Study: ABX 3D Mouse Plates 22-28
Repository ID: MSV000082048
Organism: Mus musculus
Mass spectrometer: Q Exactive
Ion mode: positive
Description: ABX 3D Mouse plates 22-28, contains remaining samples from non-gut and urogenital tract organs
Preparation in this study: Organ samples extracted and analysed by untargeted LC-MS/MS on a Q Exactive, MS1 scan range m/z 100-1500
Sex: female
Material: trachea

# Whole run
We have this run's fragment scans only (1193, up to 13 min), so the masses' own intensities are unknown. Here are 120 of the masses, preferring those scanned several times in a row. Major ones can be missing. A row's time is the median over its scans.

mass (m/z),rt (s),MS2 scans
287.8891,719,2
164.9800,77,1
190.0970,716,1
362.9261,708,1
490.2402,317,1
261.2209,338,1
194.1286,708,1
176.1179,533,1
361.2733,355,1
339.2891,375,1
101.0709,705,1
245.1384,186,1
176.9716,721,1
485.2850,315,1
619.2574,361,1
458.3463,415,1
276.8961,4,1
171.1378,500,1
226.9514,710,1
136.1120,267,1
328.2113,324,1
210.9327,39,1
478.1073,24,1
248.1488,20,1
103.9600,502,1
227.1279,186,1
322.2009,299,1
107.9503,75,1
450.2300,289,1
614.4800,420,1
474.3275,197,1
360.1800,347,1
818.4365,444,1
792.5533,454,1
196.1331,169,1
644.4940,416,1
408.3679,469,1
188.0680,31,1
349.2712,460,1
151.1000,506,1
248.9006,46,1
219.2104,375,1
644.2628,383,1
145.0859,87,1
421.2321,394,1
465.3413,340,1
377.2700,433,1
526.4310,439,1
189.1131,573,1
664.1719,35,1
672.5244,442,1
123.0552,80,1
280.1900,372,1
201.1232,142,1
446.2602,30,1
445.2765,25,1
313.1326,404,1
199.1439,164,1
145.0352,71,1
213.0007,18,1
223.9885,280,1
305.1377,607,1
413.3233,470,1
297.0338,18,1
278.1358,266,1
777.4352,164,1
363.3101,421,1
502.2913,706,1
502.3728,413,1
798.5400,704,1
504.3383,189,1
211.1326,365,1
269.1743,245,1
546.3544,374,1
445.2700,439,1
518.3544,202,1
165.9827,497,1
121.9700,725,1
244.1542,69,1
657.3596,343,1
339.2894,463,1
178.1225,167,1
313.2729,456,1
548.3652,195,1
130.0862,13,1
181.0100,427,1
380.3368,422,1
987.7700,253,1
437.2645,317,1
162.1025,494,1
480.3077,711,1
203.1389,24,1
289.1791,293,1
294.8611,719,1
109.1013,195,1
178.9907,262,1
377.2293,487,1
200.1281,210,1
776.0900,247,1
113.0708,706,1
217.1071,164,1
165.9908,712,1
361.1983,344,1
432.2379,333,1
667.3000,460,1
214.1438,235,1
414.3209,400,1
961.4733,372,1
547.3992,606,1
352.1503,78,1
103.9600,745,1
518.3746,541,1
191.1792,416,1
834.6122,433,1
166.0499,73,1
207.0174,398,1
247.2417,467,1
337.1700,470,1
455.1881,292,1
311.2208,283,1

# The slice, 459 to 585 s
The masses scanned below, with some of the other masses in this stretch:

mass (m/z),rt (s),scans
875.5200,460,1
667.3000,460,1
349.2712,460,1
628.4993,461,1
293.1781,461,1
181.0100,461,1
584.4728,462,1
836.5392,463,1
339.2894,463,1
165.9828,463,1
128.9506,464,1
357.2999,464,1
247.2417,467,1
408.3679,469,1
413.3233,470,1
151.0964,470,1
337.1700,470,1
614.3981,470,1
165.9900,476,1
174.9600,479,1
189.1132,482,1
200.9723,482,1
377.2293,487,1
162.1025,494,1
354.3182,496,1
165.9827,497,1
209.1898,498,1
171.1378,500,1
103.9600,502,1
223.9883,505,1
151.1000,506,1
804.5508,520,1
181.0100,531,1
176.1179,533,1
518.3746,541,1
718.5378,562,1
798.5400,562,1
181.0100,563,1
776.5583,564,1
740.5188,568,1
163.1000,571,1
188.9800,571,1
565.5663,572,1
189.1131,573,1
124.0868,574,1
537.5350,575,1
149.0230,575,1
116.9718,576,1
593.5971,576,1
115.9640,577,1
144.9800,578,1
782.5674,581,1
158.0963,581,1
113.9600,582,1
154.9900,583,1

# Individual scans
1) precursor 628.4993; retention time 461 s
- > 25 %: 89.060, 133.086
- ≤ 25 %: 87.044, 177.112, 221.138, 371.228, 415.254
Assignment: [M+NH4]+ of C32H66O10; a weak lead is CCCCCCCCCCCCCCOCCOCCOCCOCCOCCOCCOCCOCCOCCO or something close to it. Likely class: Organooxygen compounds.
Peaks: m/z 415.254 C18H39O10+; m/z 177.112 C8H17O4+; m/z 133.086 C6H13O3+; m/z 89.060 C4H9O2+; m/z 87.044 C4H7O2+

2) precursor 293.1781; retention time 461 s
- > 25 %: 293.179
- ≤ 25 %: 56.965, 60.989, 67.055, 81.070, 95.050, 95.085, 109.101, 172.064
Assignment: Reads as inorganic or metal-containing ion. A better scan would help confirm this.

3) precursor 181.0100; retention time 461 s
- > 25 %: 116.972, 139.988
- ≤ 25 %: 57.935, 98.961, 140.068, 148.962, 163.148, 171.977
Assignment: Reads as inorganic or metal-containing ion.

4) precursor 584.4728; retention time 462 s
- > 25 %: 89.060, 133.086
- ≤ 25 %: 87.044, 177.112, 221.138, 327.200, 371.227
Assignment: [M+NH4]+ of C30H62O9; a weak lead is CCCCCCCCCCCCCCOCCOCCOCCOCCOCCOCCOCCOCCO or something close to it. Likely class: Organooxygen compounds.
Peaks: m/z 371.227 C16H35O9+; m/z 177.112 C8H17O4+; m/z 133.086 C6H13O3+; m/z 89.060 C4H9O2+

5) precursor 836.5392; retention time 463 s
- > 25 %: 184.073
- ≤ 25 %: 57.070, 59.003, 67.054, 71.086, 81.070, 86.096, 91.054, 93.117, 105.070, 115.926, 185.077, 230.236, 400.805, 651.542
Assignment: Best ion formula, uncertain: C46H79NO10P+. A better scan would help confirm this.
Peaks: m/z 184.073 C5H15NO4P+; m/z 105.070 C8H9+; m/z 91.054 C7H7+; m/z 86.096 C5H12N+; m/z 81.070 C6H9+; m/z 71.086 C5H11+; m/z 67.054 C5H7+; m/z 57.070 C4H9+

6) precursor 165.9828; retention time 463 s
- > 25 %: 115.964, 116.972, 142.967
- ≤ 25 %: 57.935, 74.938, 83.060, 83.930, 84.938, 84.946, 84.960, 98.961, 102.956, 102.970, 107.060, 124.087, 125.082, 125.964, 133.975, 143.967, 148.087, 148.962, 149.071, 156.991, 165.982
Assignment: Reads as inorganic or metal-containing ion.

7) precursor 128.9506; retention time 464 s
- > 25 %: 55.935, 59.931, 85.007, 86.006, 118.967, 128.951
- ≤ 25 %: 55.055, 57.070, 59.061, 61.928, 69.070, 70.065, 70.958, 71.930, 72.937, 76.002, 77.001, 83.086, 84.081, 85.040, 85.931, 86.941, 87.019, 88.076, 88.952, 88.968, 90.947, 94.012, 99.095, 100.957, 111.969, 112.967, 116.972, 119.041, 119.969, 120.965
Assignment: Reads as inorganic or metal-containing ion.

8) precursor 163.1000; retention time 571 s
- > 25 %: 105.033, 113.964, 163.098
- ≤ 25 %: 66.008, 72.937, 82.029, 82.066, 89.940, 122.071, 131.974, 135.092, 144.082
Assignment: By mass alone: 135.092 C8H11N2+, 82.066 C5H8N+.

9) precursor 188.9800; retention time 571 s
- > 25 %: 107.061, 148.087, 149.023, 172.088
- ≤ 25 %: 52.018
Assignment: Reads as siloxane background ion. A better scan would help confirm this.

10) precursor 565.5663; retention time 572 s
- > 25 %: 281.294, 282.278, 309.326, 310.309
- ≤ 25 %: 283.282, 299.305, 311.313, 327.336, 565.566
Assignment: [M+H]+ of C36H72N2O2; probably N-[2-(hexadecanoylamino)ethyl]octadecanamide, CCCCCCCCCCCCCCCCCC(=O)NCCNC(=O)CCCCCCCCCCCCCCC or a near isomer. Likely class: Fatty Acyls.
Peaks: m/z 565.566 precursor; m/z 327.336 C20H43N2O+; m/z 310.309 C20H40NO+; m/z 309.326 C20H41N2+; m/z 299.305 C18H39N2O+; m/z 282.278 C18H36NO+; m/z 281.294 C18H37N2+

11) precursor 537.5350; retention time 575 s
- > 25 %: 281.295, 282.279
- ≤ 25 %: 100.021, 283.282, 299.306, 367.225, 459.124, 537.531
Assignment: [M+H]+ of C34H68N2O2; a weak lead is N-[2-(hexadecanoylamino)ethyl]hexadecanamide, CCCCCCCCCCCCCCCC(=O)NCCNC(=O)CCCCCCCCCCCCCCC or something close to it. Likely class: Fatty Acyls.
Peaks: m/z 537.531 precursor; m/z 299.306 C18H39N2O+; m/z 282.279 C18H36NO+; m/z 281.295 C18H37N2+

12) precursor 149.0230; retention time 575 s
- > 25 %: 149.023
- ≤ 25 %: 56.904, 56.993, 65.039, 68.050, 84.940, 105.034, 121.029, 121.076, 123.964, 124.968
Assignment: Composition C8H5O3+; not identified further.

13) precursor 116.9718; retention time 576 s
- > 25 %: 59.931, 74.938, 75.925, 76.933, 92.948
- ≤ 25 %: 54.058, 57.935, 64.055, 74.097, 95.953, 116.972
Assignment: Reads as inorganic or metal-containing ion.

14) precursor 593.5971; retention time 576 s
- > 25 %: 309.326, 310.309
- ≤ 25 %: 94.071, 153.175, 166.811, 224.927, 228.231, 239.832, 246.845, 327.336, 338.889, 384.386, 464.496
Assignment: [M+H]+ of C38H76N2O2; probably CCCCCCCCCCCCCCCCCC(=O)NCCNC(=O)CCCCCCCCCCCCCCCCC or a near isomer.
Peaks: m/z 327.336 C20H43N2O+; m/z 310.309 C20H40NO+; m/z 309.326 C20H41N2+; m/z 228.231 C14H30NO+

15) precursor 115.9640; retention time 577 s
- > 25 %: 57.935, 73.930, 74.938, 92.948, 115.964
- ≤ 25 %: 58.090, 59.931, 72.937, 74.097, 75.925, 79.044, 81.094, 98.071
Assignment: Reads as inorganic or metal-containing ion.

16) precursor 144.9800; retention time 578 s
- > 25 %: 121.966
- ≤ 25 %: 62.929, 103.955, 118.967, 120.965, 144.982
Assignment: Reads as inorganic or metal-containing ion.

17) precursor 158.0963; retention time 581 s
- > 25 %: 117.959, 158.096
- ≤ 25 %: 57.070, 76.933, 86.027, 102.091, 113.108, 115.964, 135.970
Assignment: Reads as inorganic or metal-containing ion.

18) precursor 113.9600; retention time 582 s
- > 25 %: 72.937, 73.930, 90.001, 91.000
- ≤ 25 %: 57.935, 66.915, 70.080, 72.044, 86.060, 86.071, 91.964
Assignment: Reads as inorganic or metal-containing ion. A better scan would help confirm this.

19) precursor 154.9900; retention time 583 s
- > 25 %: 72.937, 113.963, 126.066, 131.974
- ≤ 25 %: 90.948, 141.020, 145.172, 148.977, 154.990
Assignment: Reads as inorganic or metal-containing ion.

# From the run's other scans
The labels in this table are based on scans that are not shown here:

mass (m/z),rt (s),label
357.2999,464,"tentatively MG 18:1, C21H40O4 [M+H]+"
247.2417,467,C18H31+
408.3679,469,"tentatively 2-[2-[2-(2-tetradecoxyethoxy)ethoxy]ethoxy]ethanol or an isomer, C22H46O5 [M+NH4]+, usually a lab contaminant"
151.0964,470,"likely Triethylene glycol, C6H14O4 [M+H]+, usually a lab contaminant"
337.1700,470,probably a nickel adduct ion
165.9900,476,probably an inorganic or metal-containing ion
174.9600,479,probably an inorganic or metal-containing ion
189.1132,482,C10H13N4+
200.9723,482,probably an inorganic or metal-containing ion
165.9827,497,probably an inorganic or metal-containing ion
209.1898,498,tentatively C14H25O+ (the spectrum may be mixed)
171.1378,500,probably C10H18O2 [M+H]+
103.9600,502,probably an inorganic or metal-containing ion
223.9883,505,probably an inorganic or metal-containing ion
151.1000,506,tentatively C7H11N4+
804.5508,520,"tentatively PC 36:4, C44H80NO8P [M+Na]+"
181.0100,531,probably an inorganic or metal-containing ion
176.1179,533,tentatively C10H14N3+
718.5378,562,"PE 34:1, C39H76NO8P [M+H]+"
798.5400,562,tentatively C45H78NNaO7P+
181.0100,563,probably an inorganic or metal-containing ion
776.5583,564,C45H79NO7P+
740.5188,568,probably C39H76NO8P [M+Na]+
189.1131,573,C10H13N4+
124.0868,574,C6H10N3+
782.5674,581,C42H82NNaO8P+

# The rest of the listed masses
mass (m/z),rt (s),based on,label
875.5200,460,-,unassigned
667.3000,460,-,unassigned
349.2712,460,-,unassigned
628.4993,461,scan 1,"tentatively CCCCCCCCCCCCCCOCCOCCOCCOCCOCCOCCOCCOCCOCCO or an isomer, C32H66O10 [M+NH4]+, usually a lab contaminant"
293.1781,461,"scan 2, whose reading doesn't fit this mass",unassigned
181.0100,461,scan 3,probably an inorganic or metal-containing ion
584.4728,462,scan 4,"tentatively CCCCCCCCCCCCCCOCCOCCOCCOCCOCCOCCOCCOCCO or an isomer, C30H62O9 [M+NH4]+, usually a lab contaminant"
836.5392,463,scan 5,tentatively C46H79NO10P+
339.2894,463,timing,probably [M+H-H2O]+ of the molecule that gives 357.2999 (tentatively MG 18:1)
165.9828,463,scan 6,probably an inorganic or metal-containing ion
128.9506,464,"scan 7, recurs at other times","probably an inorganic or metal-containing ion (perhaps background, or a peak's tail)"
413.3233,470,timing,"probably [M+Na]+ of the molecule that gives 408.3679 (C22H46O5), usually a lab contaminant"
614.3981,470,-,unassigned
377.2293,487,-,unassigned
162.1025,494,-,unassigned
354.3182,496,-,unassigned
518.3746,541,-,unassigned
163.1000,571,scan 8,unassigned
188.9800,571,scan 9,probably a siloxane background ion
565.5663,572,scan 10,"likely N-[2-(hexadecanoylamino)ethyl]octadecanamide or an isomer, C36H72N2O2 [M+H]+, usually a lab contaminant"
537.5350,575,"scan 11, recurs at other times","tentatively N-[2-(hexadecanoylamino)ethyl]hexadecanamide or an isomer, C34H68N2O2 [M+H]+, usually a lab contaminant (perhaps background, or a peak's tail)"
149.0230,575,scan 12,probably C8H5O3+
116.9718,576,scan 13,probably an inorganic or metal-containing ion
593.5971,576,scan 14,"likely CCCCCCCCCCCCCCCCCC(=O)NCCNC(=O)CCCCCCCCCCCCCCCCC or an isomer, C38H76N2O2 [M+H]+, usually a lab contaminant"
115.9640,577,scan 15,probably an inorganic or metal-containing ion
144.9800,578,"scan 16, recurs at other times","probably an inorganic or metal-containing ion (perhaps background, or a peak's tail)"
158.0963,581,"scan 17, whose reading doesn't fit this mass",unassigned
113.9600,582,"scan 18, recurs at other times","probably an inorganic or metal-containing ion (perhaps background, or a peak's tail)"
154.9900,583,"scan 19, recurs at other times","probably an inorganic or metal-containing ion (perhaps background, or a peak's tail)"

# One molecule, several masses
- At 464 s, 2 masses probably come from one molecule, tentatively MG 18:1 (C21H40O4): 357.2999 [M+H]+ and 339.2894 [M+H-H2O]+.
- At 469 s, 2 masses probably come from one molecule, tentatively 2-[2-[2-(2-tetradecoxyethoxy)ethoxy]ethoxy]ethanol or an isomer (C22H46O5), usually a lab contaminant: 408.3679 [M+NH4]+ and 413.3233 [M+Na]+.